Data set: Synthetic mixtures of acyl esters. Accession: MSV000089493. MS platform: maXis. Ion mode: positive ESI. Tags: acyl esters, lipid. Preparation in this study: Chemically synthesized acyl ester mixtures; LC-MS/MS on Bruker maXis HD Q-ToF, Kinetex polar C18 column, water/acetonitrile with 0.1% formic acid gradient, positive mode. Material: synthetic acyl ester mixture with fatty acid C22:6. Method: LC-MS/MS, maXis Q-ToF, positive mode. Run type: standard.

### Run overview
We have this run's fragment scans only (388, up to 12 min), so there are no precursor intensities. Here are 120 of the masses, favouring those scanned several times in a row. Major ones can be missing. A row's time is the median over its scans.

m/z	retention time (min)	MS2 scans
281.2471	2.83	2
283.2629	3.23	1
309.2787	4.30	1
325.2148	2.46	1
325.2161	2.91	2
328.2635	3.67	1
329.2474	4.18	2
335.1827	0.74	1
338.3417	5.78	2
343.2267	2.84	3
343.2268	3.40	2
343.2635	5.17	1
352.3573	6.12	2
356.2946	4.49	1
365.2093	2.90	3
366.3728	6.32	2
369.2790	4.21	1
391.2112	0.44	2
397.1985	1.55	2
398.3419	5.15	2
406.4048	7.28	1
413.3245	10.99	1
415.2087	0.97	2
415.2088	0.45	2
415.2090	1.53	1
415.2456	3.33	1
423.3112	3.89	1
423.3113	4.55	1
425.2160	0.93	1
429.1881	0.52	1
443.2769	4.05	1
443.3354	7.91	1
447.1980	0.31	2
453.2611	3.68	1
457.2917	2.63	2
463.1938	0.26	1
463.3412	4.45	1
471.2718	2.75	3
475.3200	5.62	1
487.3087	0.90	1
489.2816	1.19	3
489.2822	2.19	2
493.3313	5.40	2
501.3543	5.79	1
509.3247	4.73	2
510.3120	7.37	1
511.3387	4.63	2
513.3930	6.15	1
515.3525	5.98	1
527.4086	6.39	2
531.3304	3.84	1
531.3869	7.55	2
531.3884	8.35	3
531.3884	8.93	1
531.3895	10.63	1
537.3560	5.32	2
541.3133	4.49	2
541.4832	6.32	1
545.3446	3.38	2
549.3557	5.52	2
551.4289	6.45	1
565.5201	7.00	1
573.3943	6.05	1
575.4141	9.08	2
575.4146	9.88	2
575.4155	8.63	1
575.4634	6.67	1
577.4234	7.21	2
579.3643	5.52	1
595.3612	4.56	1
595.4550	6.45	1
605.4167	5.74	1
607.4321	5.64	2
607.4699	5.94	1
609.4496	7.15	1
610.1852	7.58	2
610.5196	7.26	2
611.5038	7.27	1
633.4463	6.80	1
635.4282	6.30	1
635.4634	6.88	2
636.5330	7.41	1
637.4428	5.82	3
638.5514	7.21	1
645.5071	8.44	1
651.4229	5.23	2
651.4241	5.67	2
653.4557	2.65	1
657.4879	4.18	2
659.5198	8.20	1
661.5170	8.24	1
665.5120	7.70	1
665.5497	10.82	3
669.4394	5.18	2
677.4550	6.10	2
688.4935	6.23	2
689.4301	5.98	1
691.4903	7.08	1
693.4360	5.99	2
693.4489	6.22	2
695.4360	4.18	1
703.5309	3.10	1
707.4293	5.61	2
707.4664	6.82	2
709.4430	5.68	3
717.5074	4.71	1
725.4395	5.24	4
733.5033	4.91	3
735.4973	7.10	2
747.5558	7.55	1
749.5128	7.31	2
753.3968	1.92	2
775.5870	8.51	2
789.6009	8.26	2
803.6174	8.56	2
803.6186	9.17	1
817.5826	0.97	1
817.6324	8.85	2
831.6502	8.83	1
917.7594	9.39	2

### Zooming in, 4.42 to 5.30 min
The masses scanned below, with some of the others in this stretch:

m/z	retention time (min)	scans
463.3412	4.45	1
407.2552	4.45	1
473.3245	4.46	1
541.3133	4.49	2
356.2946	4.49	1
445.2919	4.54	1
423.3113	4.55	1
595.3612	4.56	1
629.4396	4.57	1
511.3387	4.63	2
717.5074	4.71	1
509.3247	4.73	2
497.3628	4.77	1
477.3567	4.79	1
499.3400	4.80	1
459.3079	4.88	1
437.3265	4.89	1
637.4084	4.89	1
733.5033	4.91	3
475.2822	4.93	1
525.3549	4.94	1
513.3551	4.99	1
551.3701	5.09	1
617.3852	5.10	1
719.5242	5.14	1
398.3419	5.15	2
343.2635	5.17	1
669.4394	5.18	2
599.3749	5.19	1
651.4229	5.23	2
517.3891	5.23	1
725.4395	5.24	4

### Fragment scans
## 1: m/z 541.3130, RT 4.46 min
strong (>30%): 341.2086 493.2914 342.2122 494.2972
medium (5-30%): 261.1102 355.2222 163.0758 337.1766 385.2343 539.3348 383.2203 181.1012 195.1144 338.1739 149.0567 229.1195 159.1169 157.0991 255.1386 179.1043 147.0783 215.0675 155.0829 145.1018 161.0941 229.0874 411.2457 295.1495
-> Best ion formula, uncertain: C30H46NaO7+. Estimated probability 0.57.
Fragment ions: m/z 147.0783 C8H12NaO+; m/z 149.0567 C7H10NaO2+; m/z 159.1169 C12H15+; m/z 179.1043 C9H16NaO2+; m/z 181.1012 C14H13+; m/z 215.0675 C11H12NaO3+; m/z 229.1195 C13H18NaO2+; m/z 261.1102 C15H17O4+; m/z 295.1495 C14H24NaO5+; m/z 337.1766 C20H26NaO3+; m/z 355.2222 C21H32NaO3+; m/z 383.2203 C24H31O4+; m/z 493.2914 C29H42NaO5+

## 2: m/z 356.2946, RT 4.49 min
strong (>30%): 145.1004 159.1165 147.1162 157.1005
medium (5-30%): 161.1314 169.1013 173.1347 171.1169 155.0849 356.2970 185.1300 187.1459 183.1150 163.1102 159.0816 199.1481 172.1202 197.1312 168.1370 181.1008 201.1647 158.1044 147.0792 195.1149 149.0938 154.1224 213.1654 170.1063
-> Best ion formula, uncertain: C24H38NO+. Estimated probability 0.77.
Fragment ions: m/z 147.0792 C10H11O+; m/z 147.1162 C11H15+; m/z 154.1224 C9H16NO+; m/z 155.0849 C12H11+; m/z 159.1165 C12H15+; m/z 161.1314 C12H17+; m/z 163.1102 C11H15O+; m/z 168.1370 C10H18NO+; m/z 169.1013 C13H13+; m/z 171.1169 C13H15+; m/z 181.1008 C14H13+; m/z 197.1312 C15H17+; m/z 199.1481 C15H19+; m/z 356.2970 C24H38NO+ precursor

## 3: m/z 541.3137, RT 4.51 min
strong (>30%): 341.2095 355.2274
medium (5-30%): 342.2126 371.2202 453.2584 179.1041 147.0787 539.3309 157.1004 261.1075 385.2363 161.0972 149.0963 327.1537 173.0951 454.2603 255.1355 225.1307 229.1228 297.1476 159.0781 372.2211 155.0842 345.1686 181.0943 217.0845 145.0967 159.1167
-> Best ion formula, uncertain: C30H46NaO7+. Estimated probability 0.82.
Fragment ions: m/z 149.0963 C10H13O+; m/z 155.0842 C12H11+; m/z 159.0781 C9H12NaO+; m/z 159.1167 C12H15+; m/z 173.0951 C12H13O+; m/z 179.1041 C9H16NaO2+; m/z 217.0845 C13H13O3+; m/z 255.1355 C15H20NaO2+; m/z 261.1075 C13H18NaO4+; m/z 297.1476 C19H21O3+; m/z 341.2095 C22H29O3+; m/z 345.1686 C20H25O5+; m/z 371.2202 C23H31O4+; m/z 385.2363 C24H33O4+; m/z 453.2584 C26H38NaO5+

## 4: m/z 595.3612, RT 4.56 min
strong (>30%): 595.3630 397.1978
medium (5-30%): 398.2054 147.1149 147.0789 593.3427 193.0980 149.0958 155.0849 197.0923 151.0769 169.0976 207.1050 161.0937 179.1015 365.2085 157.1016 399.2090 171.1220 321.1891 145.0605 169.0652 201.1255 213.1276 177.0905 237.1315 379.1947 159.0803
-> Small ions: 155.0849 C12H11+, 149.0958 C10H13O+, 145.0605 C5H9N2O3+. Formula: undetermined. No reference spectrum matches.

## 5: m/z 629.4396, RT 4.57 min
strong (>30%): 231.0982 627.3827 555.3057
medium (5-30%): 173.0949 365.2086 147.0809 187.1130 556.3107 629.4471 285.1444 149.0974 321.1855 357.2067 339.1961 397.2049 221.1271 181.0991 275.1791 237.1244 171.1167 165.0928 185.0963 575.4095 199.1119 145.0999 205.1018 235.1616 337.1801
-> Small ions: 171.1167 C13H15+. Formula: undetermined. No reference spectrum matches.

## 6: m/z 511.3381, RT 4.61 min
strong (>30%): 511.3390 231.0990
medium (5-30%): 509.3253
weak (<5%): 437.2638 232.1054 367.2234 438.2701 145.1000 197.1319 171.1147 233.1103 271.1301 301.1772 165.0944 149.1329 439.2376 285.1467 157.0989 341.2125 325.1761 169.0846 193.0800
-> Best ion formula, uncertain: C30H48NaO5+. This scan alone may not settle the call. Estimated probability 0.69.
Fragment ions: m/z 231.0990 C12H16NaO3+; m/z 232.1054 C12H17NaO3+•; m/z 367.2234 C22H32NaO3+; m/z 437.2638 C26H38NaO4+; m/z 511.3390 C30H48NaO5+ precursor

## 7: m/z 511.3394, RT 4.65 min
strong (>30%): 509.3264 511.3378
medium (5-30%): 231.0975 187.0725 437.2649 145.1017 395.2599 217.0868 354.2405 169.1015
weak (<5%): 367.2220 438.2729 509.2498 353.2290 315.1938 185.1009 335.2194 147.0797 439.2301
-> Best ion formula, uncertain: C30H48NaO5+.

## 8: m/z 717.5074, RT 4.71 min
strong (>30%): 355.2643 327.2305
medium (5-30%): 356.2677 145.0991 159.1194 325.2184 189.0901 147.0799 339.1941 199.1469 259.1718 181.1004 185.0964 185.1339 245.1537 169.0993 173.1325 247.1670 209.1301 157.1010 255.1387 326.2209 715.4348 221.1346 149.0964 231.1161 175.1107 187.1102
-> Small ions: 173.1325 C13H17+. Formula: undetermined. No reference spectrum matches.

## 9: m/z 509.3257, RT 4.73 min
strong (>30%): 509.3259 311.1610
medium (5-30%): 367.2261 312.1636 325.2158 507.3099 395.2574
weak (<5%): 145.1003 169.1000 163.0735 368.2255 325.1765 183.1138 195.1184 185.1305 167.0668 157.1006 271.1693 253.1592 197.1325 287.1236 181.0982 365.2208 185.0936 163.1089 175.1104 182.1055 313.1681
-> Small ions: 169.1000 C13H13+. Formula: undetermined. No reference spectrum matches.

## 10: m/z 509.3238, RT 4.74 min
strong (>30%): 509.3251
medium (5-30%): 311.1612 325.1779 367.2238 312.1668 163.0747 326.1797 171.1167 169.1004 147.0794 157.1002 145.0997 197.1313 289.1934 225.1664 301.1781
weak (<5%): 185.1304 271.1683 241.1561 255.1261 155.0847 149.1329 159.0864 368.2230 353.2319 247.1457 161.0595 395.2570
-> Small ions: 171.1167 C13H15+, 169.1004 C13H13+, 155.0847 C12H11+. Formula: undetermined. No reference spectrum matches.

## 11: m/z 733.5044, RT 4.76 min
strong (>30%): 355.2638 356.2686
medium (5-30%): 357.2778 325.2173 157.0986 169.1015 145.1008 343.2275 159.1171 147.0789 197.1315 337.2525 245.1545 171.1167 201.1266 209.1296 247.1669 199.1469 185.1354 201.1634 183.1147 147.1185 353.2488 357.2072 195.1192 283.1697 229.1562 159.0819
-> Best ion formula, uncertain: C46H69O7+.

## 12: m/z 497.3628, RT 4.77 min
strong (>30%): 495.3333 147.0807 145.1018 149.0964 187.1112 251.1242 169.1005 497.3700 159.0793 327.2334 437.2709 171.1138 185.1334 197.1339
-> Best ion formula, uncertain: C32H49O4+.

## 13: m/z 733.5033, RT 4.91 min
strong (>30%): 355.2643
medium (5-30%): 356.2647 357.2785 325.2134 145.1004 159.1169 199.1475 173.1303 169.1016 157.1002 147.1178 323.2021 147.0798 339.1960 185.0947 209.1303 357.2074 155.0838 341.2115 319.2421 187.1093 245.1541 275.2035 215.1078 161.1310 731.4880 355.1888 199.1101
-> Small ions: 161.1310 C12H17+, 159.1169 C12H15+. Formula: undetermined. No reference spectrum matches.

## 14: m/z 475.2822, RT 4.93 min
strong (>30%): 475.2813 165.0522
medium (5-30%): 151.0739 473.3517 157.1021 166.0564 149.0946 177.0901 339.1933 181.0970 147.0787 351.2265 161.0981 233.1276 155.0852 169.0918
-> Best ion formula, uncertain: C26H44KO5+. Another ion of the same compound would help confirm this.

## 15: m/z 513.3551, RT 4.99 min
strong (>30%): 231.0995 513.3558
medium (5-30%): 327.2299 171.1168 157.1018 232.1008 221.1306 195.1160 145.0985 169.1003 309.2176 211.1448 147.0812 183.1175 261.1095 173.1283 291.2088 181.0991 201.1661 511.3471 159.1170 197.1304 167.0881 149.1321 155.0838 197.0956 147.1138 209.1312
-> Best ion formula, uncertain: C30H50NaO5+. Estimated probability 0.87.
Fragment ions: m/z 149.1321 C11H17+; m/z 159.1170 C12H15+; m/z 169.1003 C13H13+; m/z 171.1168 C13H15+; m/z 195.1160 C15H15+; m/z 197.0956 C14H13O+; m/z 209.1312 C16H17+; m/z 221.1306 C17H17+; m/z 231.0995 C14H15O3+; m/z 261.1095 C13H18NaO4+; m/z 309.2176 C20H30NaO+; m/z 327.2299 C22H31O2+; m/z 513.3558 C30H50NaO5+ precursor

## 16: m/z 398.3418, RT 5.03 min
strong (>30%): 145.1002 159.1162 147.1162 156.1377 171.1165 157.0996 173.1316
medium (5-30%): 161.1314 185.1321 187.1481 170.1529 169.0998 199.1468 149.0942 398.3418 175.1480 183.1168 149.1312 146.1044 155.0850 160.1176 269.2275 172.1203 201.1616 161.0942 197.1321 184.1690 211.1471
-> Likely amylamine-C22:6, CCC=CCC=CCC=CCC=CCC=CCC=CCCC(=O)NCCCCC or a close isomer (C27H43NO, [M+H]+). Estimated probability 0.73.
Structure candidates for C27H43NO [M+H]+, most likely first: amylamine-C22:6, CCC=CCC=CCC=CCC=CCC=CCC=CCCC(=O)NCCCCC 0.10; not listed 0.90
Fragment ions: m/z 147.1162 C11H15+; m/z 149.1312 C11H17+; m/z 155.0850 C12H11+; m/z 156.1377 C9H18NO+; m/z 159.1162 C12H15+; m/z 161.1314 C12H17+; m/z 169.0998 C13H13+; m/z 170.1529 C10H20NO+; m/z 171.1165 C13H15+; m/z 173.1316 C13H17+; m/z 175.1480 C13H19+; m/z 183.1168 C14H15+; m/z 184.1690 C11H22NO+; m/z 185.1321 C14H17+; m/z 187.1481 C14H19+; m/z 197.1321 C15H17+; m/z 199.1468 C15H19+; m/z 211.1471 C16H19+; m/z 398.3418 C27H44NO+ precursor

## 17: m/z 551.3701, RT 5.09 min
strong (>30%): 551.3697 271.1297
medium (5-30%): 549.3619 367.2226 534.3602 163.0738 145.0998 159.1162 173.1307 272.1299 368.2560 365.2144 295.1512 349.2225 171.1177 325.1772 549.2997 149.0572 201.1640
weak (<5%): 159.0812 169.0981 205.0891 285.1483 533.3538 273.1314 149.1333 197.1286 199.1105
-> Best ion formula, uncertain: C33H52NaO5+. Estimated probability 0.57.
Fragment ions: m/z 149.0572 C7H10NaO2+; m/z 159.1162 C12H15+; m/z 163.0738 C10H11O2+; m/z 199.1105 C14H15O+; m/z 271.1297 C15H20NaO3+; m/z 285.1483 C18H21O3+; m/z 295.1512 C14H24NaO5+; m/z 367.2226 C22H32NaO3+; m/z 551.3697 C33H52NaO5+ precursor

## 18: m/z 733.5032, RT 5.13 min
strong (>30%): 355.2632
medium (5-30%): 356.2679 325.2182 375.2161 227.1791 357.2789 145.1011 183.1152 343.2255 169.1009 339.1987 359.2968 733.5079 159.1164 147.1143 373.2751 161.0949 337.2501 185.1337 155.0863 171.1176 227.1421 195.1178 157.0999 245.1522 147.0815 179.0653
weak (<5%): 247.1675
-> Best ion formula, uncertain: C46H69O7+. Estimated probability 0.61.
Fragment ions: m/z 159.1164 C12H15+; m/z 161.0949 C11H13O+; m/z 169.1009 C13H13+; m/z 183.1152 C14H15+; m/z 227.1421 C16H19O+; m/z 227.1791 C17H23+; m/z 245.1522 C16H21O2+; m/z 247.1675 C16H23O2+; m/z 337.2501 C24H33O+; m/z 343.2255 C22H31O3+; m/z 355.2632 C24H35O2+; m/z 357.2789 C24H37O2+; m/z 375.2161 C22H31O5+; m/z 733.5079 C46H69O7+ precursor

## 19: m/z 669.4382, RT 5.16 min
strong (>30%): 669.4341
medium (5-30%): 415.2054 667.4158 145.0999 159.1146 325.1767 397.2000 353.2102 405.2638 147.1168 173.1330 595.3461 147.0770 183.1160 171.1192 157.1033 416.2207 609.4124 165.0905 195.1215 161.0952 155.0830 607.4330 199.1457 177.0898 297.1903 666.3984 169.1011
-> Best ion formula, uncertain: C40H61O8+.

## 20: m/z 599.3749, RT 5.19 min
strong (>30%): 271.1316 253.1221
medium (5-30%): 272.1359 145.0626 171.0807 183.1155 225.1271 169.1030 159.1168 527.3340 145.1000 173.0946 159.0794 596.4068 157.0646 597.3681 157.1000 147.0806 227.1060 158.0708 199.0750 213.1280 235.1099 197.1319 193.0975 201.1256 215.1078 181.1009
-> Small ions: 159.1168 C12H15+. Formula: undetermined. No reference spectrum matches.

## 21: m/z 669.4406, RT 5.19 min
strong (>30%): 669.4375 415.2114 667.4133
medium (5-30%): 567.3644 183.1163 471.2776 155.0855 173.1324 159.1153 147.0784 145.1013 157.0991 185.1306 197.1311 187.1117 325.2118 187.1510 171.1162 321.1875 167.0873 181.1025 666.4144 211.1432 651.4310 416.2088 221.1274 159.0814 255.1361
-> Small ions: 173.1324 C13H17+, 171.1162 C13H15+, 155.0855 C12H11+. Formula: undetermined. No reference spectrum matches.

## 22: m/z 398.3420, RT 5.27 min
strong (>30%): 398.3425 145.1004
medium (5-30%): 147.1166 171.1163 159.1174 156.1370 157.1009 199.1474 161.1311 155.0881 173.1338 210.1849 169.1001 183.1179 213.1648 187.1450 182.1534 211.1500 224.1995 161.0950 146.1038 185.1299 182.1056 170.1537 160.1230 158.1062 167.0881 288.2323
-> Formula candidates: C27H44NO+, score 0.78. If right, neutral C27H43NO, [M+H]+. If C27H44NO+: assigned ions: 288.2323 C19H30NO+, 224.1995 C14H26NO+, 210.1849 C13H24NO+, 199.1474 C15H19+, 182.1534 C11H20NO+, 171.1163 C13H15+, 170.1537 C10H20NO+, 169.1001 C13H13+, 161.1311 C12H17+, 161.0950 C11H13O+, 156.1370 C9H18NO+, 147.1166 C11H15+. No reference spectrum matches.

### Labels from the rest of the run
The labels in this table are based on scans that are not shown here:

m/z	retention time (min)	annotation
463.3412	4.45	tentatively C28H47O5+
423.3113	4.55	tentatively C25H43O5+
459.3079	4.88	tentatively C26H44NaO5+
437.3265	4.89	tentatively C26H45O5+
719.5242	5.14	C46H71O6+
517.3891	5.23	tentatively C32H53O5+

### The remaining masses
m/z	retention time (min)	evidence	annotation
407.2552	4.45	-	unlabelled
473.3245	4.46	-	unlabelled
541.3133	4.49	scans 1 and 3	tentatively C30H46NaO7+
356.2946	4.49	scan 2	tentatively C24H38NO+
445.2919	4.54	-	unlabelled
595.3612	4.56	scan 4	unlabelled
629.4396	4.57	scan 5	unlabelled
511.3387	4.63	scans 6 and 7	tentatively C30H48NaO5+
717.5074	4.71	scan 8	unlabelled
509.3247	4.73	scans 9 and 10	unlabelled
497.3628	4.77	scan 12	tentatively C32H49O4+
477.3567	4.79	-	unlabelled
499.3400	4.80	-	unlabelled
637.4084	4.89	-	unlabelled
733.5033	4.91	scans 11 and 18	tentatively C46H69O7+
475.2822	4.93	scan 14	tentatively C26H44KO5+
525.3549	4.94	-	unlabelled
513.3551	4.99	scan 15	tentatively C30H50NaO5+
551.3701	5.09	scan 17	tentatively C33H52NaO5+
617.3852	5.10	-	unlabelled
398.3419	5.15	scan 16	likely amylamine-C22:6 or an isomer, C27H43NO [M+H]+
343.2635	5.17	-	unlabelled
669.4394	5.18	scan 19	tentatively C40H61O8+
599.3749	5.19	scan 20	unlabelled
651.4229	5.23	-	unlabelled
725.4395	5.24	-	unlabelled